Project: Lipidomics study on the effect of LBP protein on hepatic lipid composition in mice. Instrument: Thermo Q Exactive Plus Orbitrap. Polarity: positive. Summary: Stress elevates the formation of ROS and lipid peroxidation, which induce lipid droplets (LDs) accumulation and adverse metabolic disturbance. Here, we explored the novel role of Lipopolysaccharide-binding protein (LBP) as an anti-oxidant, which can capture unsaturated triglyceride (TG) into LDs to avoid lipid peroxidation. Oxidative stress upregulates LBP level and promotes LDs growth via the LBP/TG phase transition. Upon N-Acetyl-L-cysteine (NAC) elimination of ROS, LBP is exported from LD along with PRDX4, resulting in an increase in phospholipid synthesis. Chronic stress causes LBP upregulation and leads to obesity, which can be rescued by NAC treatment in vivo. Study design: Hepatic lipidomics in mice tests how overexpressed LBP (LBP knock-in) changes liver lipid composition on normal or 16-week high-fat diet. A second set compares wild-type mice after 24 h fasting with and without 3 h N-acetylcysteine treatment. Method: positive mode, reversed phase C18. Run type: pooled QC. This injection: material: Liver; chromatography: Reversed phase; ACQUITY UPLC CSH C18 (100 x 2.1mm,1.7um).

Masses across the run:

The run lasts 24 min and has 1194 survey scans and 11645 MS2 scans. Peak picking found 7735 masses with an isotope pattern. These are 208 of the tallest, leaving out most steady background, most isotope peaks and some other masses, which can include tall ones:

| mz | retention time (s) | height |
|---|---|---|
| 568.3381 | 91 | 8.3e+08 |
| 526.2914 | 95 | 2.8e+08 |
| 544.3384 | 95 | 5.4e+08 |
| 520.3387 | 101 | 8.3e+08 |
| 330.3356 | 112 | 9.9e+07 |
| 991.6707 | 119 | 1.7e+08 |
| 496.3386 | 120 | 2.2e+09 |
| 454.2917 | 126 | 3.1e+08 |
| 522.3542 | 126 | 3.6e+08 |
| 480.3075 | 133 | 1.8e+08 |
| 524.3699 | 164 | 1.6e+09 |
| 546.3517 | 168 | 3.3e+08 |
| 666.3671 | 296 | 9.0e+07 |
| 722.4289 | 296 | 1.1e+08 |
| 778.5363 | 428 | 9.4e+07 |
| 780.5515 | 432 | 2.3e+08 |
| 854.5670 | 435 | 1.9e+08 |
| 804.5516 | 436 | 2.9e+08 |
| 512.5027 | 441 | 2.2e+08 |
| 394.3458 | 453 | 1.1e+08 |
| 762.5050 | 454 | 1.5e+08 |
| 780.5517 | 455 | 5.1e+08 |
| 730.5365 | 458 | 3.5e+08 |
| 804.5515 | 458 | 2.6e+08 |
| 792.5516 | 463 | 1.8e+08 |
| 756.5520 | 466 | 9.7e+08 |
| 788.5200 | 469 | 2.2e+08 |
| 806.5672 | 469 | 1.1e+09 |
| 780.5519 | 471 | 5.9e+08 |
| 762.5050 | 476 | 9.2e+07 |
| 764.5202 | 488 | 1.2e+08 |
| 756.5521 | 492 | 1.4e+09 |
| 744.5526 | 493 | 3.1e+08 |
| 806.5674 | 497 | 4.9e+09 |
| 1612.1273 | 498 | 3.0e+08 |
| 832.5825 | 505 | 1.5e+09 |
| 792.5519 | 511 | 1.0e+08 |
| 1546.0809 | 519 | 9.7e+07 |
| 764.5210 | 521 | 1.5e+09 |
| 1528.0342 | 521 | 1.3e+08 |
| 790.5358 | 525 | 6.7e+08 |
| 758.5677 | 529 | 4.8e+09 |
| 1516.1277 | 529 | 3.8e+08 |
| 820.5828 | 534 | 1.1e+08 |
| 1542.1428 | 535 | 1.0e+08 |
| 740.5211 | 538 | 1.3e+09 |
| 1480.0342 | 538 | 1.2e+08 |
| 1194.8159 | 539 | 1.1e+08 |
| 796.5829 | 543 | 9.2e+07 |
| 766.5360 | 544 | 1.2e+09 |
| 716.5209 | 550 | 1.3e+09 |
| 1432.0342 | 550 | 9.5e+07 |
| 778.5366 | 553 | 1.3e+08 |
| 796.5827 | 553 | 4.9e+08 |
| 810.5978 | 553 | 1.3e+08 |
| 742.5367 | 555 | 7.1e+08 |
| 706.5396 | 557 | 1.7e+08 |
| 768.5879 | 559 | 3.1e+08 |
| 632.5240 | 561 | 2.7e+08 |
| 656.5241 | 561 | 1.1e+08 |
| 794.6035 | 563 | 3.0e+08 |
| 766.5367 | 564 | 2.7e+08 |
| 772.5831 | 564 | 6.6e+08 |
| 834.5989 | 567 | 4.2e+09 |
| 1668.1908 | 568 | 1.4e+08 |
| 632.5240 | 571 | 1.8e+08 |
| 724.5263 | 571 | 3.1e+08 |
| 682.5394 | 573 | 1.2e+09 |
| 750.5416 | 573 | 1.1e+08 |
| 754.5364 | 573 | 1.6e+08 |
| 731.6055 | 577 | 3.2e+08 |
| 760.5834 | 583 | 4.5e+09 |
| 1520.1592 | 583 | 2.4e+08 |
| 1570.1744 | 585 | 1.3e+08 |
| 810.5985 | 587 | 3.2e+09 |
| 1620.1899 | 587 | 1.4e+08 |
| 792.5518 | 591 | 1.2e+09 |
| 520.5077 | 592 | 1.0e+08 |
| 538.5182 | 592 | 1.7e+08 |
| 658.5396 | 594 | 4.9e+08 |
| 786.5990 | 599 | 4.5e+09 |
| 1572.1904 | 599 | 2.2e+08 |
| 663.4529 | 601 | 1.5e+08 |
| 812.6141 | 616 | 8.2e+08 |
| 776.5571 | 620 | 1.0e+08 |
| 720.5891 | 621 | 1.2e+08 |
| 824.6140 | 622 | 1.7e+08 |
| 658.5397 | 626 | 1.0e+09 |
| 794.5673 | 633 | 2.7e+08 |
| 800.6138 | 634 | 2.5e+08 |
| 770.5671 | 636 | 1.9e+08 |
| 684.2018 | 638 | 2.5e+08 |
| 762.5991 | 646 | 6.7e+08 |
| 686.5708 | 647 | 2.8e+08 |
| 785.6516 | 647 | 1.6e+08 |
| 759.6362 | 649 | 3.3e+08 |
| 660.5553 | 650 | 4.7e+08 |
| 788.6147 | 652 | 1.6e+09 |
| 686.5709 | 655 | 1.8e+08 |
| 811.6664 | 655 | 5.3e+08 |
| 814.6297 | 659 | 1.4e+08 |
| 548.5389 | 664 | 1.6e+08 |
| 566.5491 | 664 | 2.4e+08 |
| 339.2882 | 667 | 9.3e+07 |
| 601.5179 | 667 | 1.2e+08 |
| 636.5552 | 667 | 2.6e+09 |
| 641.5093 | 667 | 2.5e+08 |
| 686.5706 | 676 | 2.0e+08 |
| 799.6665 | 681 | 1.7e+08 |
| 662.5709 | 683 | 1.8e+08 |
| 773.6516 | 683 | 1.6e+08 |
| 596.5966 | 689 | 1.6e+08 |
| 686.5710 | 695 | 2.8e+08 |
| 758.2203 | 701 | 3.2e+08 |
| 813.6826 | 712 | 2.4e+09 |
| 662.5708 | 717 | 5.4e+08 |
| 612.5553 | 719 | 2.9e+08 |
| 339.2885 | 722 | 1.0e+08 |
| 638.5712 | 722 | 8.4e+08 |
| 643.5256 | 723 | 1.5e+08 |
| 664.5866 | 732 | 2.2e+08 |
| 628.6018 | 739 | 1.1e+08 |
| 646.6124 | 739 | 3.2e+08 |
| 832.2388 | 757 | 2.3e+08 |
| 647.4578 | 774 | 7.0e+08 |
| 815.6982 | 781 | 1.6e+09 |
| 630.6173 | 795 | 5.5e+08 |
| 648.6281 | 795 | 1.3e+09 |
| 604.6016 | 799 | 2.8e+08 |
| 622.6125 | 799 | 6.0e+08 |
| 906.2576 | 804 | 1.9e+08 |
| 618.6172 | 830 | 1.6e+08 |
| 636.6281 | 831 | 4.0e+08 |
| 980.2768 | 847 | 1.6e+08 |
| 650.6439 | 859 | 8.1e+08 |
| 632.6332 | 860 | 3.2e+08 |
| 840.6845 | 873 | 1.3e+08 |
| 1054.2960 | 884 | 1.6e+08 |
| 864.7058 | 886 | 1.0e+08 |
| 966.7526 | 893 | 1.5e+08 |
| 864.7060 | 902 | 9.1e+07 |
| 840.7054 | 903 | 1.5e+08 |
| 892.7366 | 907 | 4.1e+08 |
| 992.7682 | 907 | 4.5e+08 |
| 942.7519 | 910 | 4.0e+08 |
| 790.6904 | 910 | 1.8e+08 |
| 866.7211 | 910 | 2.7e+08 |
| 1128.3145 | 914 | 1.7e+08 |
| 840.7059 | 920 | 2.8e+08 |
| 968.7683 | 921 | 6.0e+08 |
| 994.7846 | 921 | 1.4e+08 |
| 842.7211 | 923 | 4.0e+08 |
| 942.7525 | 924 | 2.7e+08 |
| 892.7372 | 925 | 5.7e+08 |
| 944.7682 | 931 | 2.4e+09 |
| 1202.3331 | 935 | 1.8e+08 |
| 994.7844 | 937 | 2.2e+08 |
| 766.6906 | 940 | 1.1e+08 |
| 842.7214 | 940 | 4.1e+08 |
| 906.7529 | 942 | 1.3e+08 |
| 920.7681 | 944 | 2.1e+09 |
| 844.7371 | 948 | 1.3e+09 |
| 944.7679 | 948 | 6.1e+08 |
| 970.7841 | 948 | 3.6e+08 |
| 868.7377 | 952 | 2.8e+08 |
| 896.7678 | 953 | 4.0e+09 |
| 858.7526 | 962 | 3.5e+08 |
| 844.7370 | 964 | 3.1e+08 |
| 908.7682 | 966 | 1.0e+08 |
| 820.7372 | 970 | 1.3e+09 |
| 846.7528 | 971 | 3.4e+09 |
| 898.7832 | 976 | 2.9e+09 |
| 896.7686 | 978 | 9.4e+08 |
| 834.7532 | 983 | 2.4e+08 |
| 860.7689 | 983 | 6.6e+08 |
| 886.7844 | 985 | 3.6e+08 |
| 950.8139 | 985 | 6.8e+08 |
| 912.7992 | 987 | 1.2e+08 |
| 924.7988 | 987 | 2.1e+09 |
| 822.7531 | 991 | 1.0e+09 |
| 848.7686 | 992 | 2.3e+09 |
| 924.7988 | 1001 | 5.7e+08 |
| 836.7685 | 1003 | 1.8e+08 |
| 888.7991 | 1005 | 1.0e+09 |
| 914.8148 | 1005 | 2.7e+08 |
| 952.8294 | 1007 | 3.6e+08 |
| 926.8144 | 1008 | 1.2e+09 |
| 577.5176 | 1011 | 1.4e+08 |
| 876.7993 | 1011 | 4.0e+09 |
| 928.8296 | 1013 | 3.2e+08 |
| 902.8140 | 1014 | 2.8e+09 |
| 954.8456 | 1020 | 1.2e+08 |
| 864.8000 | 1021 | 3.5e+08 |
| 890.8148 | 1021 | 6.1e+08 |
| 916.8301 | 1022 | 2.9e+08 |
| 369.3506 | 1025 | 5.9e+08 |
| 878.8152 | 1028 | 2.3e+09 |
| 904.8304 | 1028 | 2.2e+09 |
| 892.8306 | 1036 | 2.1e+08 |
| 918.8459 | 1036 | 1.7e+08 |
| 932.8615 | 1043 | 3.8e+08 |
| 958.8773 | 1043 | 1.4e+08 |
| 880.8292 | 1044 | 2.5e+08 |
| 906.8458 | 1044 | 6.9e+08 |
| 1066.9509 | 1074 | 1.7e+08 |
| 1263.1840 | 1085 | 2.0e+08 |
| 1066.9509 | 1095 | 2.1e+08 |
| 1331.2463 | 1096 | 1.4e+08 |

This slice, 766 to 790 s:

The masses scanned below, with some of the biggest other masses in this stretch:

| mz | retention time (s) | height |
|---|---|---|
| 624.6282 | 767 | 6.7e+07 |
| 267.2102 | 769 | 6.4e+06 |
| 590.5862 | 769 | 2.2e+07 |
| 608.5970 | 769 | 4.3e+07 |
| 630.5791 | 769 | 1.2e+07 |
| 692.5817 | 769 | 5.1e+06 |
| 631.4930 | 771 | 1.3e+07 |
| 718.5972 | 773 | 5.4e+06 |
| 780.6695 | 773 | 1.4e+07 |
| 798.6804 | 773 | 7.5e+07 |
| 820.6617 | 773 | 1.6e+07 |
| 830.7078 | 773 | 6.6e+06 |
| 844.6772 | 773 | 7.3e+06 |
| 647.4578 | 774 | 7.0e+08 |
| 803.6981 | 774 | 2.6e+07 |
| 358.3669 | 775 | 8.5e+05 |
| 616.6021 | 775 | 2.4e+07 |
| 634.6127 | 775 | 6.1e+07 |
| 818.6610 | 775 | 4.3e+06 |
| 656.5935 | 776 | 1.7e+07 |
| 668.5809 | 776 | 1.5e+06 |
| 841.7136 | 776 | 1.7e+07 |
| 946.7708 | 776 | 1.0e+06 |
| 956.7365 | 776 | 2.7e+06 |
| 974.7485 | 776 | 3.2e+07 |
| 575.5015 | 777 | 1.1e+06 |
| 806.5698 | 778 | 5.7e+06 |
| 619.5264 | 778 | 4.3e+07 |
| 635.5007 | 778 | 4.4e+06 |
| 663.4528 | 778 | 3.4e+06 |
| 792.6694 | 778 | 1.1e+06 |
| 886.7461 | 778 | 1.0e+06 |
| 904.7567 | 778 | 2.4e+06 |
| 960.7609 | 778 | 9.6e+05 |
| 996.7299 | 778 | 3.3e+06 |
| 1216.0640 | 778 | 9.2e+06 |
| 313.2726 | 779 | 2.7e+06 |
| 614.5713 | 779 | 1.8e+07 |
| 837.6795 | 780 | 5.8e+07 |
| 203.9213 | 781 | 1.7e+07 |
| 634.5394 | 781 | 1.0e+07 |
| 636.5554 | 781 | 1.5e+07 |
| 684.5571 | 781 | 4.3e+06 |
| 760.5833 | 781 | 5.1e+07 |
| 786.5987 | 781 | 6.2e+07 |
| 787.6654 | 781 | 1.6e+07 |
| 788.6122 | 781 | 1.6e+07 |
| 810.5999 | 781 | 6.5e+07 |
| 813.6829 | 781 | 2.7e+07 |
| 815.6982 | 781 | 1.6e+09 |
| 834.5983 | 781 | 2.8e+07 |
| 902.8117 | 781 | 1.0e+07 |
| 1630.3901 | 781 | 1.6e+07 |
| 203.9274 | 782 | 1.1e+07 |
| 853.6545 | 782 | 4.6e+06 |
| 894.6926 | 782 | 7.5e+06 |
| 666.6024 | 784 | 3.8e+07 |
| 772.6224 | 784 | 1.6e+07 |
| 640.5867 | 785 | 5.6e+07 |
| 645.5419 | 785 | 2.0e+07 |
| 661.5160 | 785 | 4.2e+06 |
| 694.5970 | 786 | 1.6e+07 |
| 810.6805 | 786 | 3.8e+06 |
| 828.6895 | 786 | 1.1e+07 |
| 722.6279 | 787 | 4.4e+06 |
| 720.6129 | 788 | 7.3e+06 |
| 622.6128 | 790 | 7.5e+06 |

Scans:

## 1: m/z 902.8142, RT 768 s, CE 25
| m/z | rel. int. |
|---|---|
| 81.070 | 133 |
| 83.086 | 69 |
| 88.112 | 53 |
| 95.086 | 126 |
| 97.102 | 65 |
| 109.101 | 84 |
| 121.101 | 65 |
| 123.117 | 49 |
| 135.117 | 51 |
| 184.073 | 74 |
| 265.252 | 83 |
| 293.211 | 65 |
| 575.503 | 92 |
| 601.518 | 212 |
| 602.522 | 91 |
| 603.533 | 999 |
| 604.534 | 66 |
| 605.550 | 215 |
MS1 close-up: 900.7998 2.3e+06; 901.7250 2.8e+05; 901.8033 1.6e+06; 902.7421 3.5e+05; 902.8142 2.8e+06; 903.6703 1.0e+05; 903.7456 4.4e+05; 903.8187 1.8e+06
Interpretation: Level 3: TG 54:3 | C57H104O6 | [M+NH4]+.

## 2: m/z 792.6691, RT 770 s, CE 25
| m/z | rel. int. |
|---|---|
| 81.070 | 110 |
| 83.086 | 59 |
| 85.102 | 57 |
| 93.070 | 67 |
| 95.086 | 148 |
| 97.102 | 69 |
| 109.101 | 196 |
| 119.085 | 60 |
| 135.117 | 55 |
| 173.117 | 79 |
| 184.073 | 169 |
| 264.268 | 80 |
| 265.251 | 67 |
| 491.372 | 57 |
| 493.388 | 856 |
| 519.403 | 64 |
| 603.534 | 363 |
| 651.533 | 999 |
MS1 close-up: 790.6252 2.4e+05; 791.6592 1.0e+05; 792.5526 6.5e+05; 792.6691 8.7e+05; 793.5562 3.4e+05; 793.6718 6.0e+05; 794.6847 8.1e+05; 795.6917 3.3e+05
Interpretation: Ion formula C48H90NO7+; adduct and structure open. A better scan would help confirm this. Estimated probability 0.98.

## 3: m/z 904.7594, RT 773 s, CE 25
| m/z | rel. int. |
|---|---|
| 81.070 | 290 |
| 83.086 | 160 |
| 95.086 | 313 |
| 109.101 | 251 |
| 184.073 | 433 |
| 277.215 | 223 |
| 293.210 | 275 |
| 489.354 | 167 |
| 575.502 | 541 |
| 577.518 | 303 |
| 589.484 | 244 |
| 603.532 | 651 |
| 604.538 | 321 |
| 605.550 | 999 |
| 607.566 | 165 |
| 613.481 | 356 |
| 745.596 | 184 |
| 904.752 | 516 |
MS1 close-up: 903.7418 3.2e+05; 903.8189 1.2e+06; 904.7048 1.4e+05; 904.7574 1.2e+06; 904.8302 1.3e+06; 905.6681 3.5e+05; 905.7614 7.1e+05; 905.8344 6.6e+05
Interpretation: Low-mass fragments fit 109.101 C8H13+, 95.086 C7H11+, 83.086 C6H11+, 81.070 C6H9+. The spectrum may be mixed.

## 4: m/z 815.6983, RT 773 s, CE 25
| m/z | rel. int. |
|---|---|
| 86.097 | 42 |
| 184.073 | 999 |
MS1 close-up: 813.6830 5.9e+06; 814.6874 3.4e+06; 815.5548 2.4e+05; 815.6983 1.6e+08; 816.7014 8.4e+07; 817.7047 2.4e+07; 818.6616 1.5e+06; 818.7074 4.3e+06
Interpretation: [M+H]+ of SM 42:1;O2, C47H95N2O6P. Estimated probability 0.92.

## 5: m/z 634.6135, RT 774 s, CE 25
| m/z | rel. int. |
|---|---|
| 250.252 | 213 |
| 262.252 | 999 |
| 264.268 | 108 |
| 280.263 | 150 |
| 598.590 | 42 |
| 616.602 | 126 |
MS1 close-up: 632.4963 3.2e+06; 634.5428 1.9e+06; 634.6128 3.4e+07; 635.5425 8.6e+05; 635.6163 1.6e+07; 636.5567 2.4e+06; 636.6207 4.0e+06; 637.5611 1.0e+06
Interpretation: Ion formula C41H80NO3+; adduct and structure open.

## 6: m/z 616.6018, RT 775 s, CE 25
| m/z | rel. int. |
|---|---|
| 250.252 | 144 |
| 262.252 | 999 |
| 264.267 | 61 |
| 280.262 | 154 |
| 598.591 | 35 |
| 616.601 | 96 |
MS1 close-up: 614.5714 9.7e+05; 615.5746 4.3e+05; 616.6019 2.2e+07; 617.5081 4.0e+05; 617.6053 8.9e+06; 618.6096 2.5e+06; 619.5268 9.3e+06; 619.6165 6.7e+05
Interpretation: Elutes with scan 5, and together they fit one molecule, C41H79NO3, as [M+H]+ there and [M+H-H2O]+ here. That would make the ion C41H78NO2+.

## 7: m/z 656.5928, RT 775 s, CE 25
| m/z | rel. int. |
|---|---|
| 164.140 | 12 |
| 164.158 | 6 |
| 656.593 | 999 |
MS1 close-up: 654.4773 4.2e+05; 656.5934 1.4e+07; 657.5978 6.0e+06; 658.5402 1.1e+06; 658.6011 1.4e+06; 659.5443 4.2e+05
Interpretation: Elutes with scan 5, and the two masses fit one molecule, C41H79NO3, as [M+H]+ there and [M+Na]+ here. Tentatively the lipid Cer 41:2;O2 (C41H79NO3, [M+Na]+). Another ion of the same compound would help confirm this. Estimated probability 0.62.

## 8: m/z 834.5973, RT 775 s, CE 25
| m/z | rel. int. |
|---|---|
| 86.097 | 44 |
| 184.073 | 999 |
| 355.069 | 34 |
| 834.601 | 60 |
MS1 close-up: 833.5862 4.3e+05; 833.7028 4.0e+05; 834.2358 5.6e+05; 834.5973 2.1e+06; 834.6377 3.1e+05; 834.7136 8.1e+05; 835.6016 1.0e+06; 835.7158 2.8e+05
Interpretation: Fragments are those of a phosphatidylcholine. Mass fits PC 40:6, C48H84NO8P, as [M+H]+.

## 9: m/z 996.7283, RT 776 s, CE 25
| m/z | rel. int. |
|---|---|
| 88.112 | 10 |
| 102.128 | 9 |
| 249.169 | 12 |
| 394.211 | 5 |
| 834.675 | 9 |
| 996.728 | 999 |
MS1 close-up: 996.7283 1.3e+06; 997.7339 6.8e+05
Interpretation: Tentatively the lipid Hex2Cer 42:1;O2 (C54H103NO13, [M+Na]+). Another ion of the same compound would help confirm this. Estimated probability 0.51.

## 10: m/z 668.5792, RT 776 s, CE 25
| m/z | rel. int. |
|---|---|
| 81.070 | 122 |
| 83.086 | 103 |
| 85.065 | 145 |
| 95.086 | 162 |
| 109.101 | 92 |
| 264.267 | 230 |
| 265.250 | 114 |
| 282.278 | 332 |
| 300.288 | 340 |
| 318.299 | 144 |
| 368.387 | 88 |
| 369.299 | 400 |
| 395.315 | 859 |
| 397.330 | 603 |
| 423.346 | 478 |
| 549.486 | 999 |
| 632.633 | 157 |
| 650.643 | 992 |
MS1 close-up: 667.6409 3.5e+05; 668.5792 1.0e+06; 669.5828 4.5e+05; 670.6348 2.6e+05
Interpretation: Tentative composition C40H78NO6+.

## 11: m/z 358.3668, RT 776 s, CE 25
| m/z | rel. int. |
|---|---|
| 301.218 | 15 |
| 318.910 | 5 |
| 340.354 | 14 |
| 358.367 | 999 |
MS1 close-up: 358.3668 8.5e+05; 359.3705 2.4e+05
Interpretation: Tentative composition C22H48NO2+.

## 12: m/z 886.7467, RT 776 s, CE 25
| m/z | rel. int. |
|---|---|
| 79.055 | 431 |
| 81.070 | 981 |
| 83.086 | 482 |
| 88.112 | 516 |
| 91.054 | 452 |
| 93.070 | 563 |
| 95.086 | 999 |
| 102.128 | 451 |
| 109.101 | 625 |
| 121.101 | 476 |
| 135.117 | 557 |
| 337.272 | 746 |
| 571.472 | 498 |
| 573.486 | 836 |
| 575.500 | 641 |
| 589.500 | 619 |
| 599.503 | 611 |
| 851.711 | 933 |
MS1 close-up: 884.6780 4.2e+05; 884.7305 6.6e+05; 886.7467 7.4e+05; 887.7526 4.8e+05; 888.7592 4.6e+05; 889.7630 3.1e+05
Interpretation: Precursor loses H2O + NH3 to 851.711. Low-mass fragments fit 135.117 C10H15+, 109.101 C8H13+, 95.086 C7H11+, 93.070 C7H9+, 81.070 C6H9+.

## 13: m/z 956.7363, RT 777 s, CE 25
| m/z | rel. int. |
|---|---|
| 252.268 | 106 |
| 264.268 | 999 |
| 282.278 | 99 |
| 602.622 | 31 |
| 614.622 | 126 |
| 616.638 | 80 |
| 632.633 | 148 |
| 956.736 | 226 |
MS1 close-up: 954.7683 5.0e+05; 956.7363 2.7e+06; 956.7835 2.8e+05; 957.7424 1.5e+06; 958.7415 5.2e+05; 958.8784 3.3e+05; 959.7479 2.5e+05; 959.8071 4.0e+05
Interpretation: Tentative composition C54H102NO12+. Another ion of the same compound would help confirm this.

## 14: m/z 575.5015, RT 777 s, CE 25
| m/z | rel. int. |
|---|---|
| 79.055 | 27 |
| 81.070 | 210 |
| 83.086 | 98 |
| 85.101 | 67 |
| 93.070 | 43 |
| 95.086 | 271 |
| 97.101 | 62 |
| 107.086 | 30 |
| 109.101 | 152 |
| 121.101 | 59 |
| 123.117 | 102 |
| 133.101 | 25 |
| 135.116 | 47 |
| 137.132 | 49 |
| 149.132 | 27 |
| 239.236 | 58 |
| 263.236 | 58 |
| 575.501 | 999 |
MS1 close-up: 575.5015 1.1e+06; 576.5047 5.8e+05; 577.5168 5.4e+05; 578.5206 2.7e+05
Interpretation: Tentative composition C37H67O4+.

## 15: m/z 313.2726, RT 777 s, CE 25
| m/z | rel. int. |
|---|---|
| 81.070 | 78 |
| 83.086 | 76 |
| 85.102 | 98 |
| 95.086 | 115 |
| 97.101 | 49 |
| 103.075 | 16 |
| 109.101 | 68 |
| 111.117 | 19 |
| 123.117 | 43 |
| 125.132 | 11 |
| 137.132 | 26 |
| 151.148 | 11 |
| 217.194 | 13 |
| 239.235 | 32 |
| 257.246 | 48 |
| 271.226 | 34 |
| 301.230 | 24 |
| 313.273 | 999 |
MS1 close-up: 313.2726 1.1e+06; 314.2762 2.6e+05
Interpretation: Ion formula C19H37O3+; adduct and structure open. May be an in-source fragment. Estimated probability 1.00.

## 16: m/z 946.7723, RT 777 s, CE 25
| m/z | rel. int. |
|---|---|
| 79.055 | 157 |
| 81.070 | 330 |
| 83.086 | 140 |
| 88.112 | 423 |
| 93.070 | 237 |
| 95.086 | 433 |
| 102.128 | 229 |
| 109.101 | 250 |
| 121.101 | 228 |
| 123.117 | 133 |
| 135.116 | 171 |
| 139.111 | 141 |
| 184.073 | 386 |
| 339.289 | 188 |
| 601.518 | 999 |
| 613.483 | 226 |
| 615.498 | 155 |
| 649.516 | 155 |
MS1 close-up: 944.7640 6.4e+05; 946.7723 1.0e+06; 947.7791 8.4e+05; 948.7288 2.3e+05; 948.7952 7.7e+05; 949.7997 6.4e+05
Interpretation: Low-mass fragments fit 109.101 C8H13+, 95.086 C7H11+, 93.070 C7H9+, 88.112 C5H14N+, 81.070 C6H9+.

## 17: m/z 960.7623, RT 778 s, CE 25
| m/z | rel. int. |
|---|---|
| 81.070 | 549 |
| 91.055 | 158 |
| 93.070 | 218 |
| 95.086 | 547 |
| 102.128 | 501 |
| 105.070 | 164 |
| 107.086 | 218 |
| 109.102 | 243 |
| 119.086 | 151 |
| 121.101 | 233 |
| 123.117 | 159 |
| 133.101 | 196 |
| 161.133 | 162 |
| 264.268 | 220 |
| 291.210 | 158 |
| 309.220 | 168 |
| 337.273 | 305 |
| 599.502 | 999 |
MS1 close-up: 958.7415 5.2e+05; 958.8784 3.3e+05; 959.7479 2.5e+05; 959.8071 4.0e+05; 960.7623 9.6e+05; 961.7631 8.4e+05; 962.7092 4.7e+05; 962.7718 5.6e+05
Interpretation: Tentative composition C61H102NO7+. Estimated probability 0.84.

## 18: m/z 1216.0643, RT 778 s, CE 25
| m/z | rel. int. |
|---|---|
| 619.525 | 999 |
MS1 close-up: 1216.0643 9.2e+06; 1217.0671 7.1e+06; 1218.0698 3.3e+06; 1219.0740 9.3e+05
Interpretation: Ion formula C74H144NaO10+; adduct and structure open. Another ion of the same compound would help confirm this. Some main peaks are unassigned, so the spectrum may be mixed.

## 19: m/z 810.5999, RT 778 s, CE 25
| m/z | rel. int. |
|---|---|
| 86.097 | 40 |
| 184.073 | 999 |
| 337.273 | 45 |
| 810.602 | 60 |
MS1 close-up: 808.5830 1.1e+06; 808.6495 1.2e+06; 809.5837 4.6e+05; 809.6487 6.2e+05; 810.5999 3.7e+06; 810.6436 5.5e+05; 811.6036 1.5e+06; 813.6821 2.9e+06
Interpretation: phosphatidylcholine; PC 38:4; C46H84NO8P; [M+H]+.

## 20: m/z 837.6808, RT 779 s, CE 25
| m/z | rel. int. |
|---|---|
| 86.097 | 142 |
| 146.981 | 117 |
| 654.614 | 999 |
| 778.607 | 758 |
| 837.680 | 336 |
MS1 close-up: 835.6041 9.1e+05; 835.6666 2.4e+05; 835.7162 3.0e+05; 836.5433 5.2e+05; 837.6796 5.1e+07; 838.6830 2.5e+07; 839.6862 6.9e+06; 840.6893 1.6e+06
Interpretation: Appears at about the same time as scan 4, and the two masses fit one molecule, C47H95N2O6P, as [M+H]+ there and [M+Na]+ here. Likely the lipid SM 42:1;O2 (C47H95N2O6P, [M+Na]+). Estimated probability 0.84.

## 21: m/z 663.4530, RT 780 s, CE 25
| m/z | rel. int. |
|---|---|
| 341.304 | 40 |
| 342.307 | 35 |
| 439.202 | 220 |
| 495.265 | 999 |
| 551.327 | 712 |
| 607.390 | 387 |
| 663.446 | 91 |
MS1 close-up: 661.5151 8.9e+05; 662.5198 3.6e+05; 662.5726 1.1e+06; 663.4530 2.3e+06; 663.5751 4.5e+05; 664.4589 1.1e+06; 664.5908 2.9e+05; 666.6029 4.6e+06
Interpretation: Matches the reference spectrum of Tris(2,4-di-tert-butylphenyl)phosphate. Formula C42H63O4P, ion [M+H]+, structure CC(C)(C)c1ccc(OP(=O)(Oc2ccc(C(C)(C)C)cc2C(C)(C)C)Oc2ccc(C(C)(C)C)cc2C(C)(C)C)c(C(C)(C)C)c1. (Organic acids and derivatives / Organic phosphoric acids and derivatives)

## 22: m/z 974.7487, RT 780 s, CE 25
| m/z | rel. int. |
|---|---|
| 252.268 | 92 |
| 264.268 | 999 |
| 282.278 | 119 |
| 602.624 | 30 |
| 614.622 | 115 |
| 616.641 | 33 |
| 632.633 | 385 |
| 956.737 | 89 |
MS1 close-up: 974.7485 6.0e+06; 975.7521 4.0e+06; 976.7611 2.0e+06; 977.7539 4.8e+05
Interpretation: Elutes with scan 9, and together they fit one molecule, C54H103NO13, as [M+Na]+ there and [M+H]+ here. Hex2Cer 18:1;O2/24:0, C54H103NO13, [M+H]+ (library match). (dihexosylceramide)

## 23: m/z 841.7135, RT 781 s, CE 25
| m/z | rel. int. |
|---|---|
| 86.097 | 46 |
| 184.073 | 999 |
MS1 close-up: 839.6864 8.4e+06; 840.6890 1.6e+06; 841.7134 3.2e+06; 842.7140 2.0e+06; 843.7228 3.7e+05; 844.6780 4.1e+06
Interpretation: sphingomyelin; SM 44:2;O2; C49H97N2O6P; [M+H]+.

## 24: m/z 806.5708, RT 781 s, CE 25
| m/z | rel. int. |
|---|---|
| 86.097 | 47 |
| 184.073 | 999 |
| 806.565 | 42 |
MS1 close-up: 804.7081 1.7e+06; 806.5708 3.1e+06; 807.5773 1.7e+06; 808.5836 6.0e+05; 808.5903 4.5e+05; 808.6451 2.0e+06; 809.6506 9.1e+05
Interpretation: [M+H]+ of PC 38:6, C46H80NO8P. Estimated probability 0.97.

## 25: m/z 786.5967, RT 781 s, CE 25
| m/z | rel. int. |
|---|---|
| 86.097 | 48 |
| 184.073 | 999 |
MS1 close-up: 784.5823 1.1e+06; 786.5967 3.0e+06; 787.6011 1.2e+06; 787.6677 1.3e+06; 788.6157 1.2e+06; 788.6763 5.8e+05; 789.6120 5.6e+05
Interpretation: Ion formula C44H85NO8P+; adduct and structure open. Estimated probability 1.00.

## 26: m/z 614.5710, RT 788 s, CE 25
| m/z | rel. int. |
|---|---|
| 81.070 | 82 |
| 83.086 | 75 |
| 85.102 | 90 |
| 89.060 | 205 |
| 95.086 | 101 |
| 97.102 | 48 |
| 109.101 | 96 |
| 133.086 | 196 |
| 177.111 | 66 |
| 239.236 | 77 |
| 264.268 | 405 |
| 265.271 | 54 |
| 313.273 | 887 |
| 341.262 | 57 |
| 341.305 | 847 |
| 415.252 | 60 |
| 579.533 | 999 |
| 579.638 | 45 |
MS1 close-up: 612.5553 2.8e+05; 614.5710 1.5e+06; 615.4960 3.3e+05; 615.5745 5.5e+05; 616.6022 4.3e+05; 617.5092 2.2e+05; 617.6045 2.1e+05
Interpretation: Ion formula C37H76NO5+; adduct and structure open. Estimated probability 1.00. Likely class: Glycerolipids.

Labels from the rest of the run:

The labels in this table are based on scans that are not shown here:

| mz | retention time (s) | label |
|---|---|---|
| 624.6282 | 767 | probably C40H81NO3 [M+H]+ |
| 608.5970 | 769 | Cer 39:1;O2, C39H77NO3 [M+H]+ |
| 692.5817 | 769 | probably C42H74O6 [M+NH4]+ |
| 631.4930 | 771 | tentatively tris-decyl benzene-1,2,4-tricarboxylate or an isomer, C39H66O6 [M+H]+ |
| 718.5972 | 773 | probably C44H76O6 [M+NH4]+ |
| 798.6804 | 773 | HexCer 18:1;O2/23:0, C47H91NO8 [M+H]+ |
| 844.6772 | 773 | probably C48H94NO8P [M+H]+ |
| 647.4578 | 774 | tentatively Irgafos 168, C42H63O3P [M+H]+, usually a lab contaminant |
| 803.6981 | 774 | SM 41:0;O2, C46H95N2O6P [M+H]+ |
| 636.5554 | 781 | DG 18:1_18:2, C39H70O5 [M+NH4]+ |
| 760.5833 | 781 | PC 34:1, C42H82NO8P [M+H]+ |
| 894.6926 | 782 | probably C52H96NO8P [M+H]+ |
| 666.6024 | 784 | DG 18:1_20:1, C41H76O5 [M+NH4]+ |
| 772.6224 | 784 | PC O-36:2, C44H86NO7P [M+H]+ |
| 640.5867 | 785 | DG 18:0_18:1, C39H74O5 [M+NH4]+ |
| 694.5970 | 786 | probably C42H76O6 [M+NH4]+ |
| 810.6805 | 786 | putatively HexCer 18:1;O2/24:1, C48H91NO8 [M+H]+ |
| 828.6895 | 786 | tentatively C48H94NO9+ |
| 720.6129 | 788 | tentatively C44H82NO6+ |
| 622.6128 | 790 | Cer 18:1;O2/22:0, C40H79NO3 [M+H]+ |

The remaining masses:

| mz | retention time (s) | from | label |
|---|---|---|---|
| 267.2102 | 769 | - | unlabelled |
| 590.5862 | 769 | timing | probably [M+H-H2O]+ of the molecule that gives 608.5970 (Cer 39:1;O2) |
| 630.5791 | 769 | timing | probably [M+Na]+ of the molecule that gives 608.5970 (Cer 39:1;O2) |
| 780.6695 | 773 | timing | probably [M+H-H2O]+ of the molecule that gives 798.6804 (HexCer 18:1;O2/23:0) |
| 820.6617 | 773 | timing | probably [M+Na]+ of the molecule that gives 798.6804 (HexCer 18:1;O2/23:0) |
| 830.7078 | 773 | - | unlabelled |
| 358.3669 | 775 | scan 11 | tentatively C22H48NO2+ |
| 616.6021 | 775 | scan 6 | probably C41H78NO2+ |
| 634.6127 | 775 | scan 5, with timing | probably [M+H]+ of the molecule that gives 656.5935 (tentatively Cer 41:2;O2) |
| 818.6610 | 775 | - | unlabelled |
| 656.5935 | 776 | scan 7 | tentatively Cer 41:2;O2, C41H79NO3 [M+Na]+ |
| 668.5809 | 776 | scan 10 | tentatively C40H78NO6+ |
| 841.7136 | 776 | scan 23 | SM 44:2;O2, C49H97N2O6P [M+H]+ |
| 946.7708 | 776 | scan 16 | unlabelled |
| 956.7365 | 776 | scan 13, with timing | probably [M+H-H2O]+ of the molecule that gives 974.7485 (putatively Hex2Cer 18:1;O2/24:0) |
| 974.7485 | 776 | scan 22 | putatively Hex2Cer 18:1;O2/24:0, C54H103NO13 [M+H]+ |
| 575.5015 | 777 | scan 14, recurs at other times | tentatively C37H67O4+ (perhaps background, or a peak's tail) |
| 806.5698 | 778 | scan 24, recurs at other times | PC 38:6, C46H80NO8P [M+H]+ (perhaps background, or a peak's tail) |
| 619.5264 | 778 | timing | probably [M+Na]+ of the molecule that gives 614.5713 (C37H72O5) |
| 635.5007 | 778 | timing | probably [M+K]+ of the molecule that gives 614.5713 (C37H72O5) |
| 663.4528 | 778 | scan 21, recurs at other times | putatively Tris(2,4-di-tert-butylphenyl)phosphate, C42H63O4P [M+H]+, usually a lab contaminant (perhaps background, or a peak's tail) |
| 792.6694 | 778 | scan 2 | probably C48H90NO7+ |
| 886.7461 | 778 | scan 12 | unlabelled |
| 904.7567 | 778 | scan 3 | unlabelled |
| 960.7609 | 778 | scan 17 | tentatively C61H102NO7+ |
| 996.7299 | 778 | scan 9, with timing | probably [M+Na]+ of the molecule that gives 974.7485 (putatively Hex2Cer 18:1;O2/24:0) |
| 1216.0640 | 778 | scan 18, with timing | probably [2M+Na]+ of the molecule that gives 614.5713 (C37H72O5) |
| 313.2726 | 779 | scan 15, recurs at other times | C19H37O3+ (perhaps background, or a peak's tail) |
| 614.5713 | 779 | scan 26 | C37H76NO5+, which with 619.5264, 635.5007 and 1216.0640 fits [M+NH4]+ of C37H72O5 |
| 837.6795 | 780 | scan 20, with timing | probably [M+Na]+ of the molecule that gives 815.6982 (SM 42:1;O2) |
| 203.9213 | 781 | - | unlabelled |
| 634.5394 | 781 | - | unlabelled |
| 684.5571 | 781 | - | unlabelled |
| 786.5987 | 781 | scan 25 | C44H85NO8P+ |
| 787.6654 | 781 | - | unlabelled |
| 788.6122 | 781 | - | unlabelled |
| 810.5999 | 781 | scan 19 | PC 38:4, C46H84NO8P [M+H]+ |
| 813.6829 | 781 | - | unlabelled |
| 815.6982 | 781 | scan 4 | SM 42:1;O2, C47H95N2O6P [M+H]+ |
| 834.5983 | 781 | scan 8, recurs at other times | PC 40:6, C48H84NO8P [M+H]+ (perhaps background, or a peak's tail) |
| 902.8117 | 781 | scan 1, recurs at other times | TG 54:3, C57H104O6 [M+NH4]+ (perhaps background, or a peak's tail) |
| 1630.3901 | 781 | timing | probably [2M+H]+ of the molecule that gives 815.6982 (SM 42:1;O2) |
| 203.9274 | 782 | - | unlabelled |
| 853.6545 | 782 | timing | probably [M+K]+ of the molecule that gives 815.6982 (SM 42:1;O2) |
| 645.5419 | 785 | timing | probably [M+Na]+ of the molecule that gives 640.5867 (DG 18:0_18:1) |
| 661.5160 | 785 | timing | probably [M+K]+ of the molecule that gives 640.5867 (DG 18:0_18:1) |
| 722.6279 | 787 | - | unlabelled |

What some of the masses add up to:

- At 769 s, 3 masses probably come from one molecule, Cer 39:1;O2 (C39H77NO3): 608.5970 [M+H]+, 630.5791 [M+Na]+ and 590.5862 [M+H-H2O]+.
- At 773 s, 3 masses probably come from one molecule, HexCer 18:1;O2/23:0 (C47H91NO8): 798.6804 [M+H]+, 820.6617 [M+Na]+ and 780.6695 [M+H-H2O]+.
- At 776 s, 3 masses probably come from one molecule, putatively Hex2Cer 18:1;O2/24:0 (C54H103NO13): 974.7485 [M+H]+, 996.7299 [M+Na]+ and 956.7365 [M+H-H2O]+.
- At 776 s, 2 masses probably come from one molecule, tentatively Cer 41:2;O2 (C41H79NO3): 656.5935 [M+Na]+ and 634.6127 [M+H]+.
- At 779 s, 4 masses probably come from one molecule, C37H72O5: 614.5713 [M+NH4]+, 619.5264 [M+Na]+, 635.5007 [M+K]+ and 1216.0640 [2M+Na]+.
- At 781 s, 4 masses probably come from one molecule, SM 42:1;O2 (C47H95N2O6P): 815.6982 [M+H]+, 837.6795 [M+Na]+, 853.6545 [M+K]+ and 1630.3901 [2M+H]+.
- At 785 s, 3 masses probably come from one molecule, DG 18:0_18:1 (C39H74O5): 640.5867 [M+NH4]+, 645.5419 [M+Na]+ and 661.5160 [M+K]+.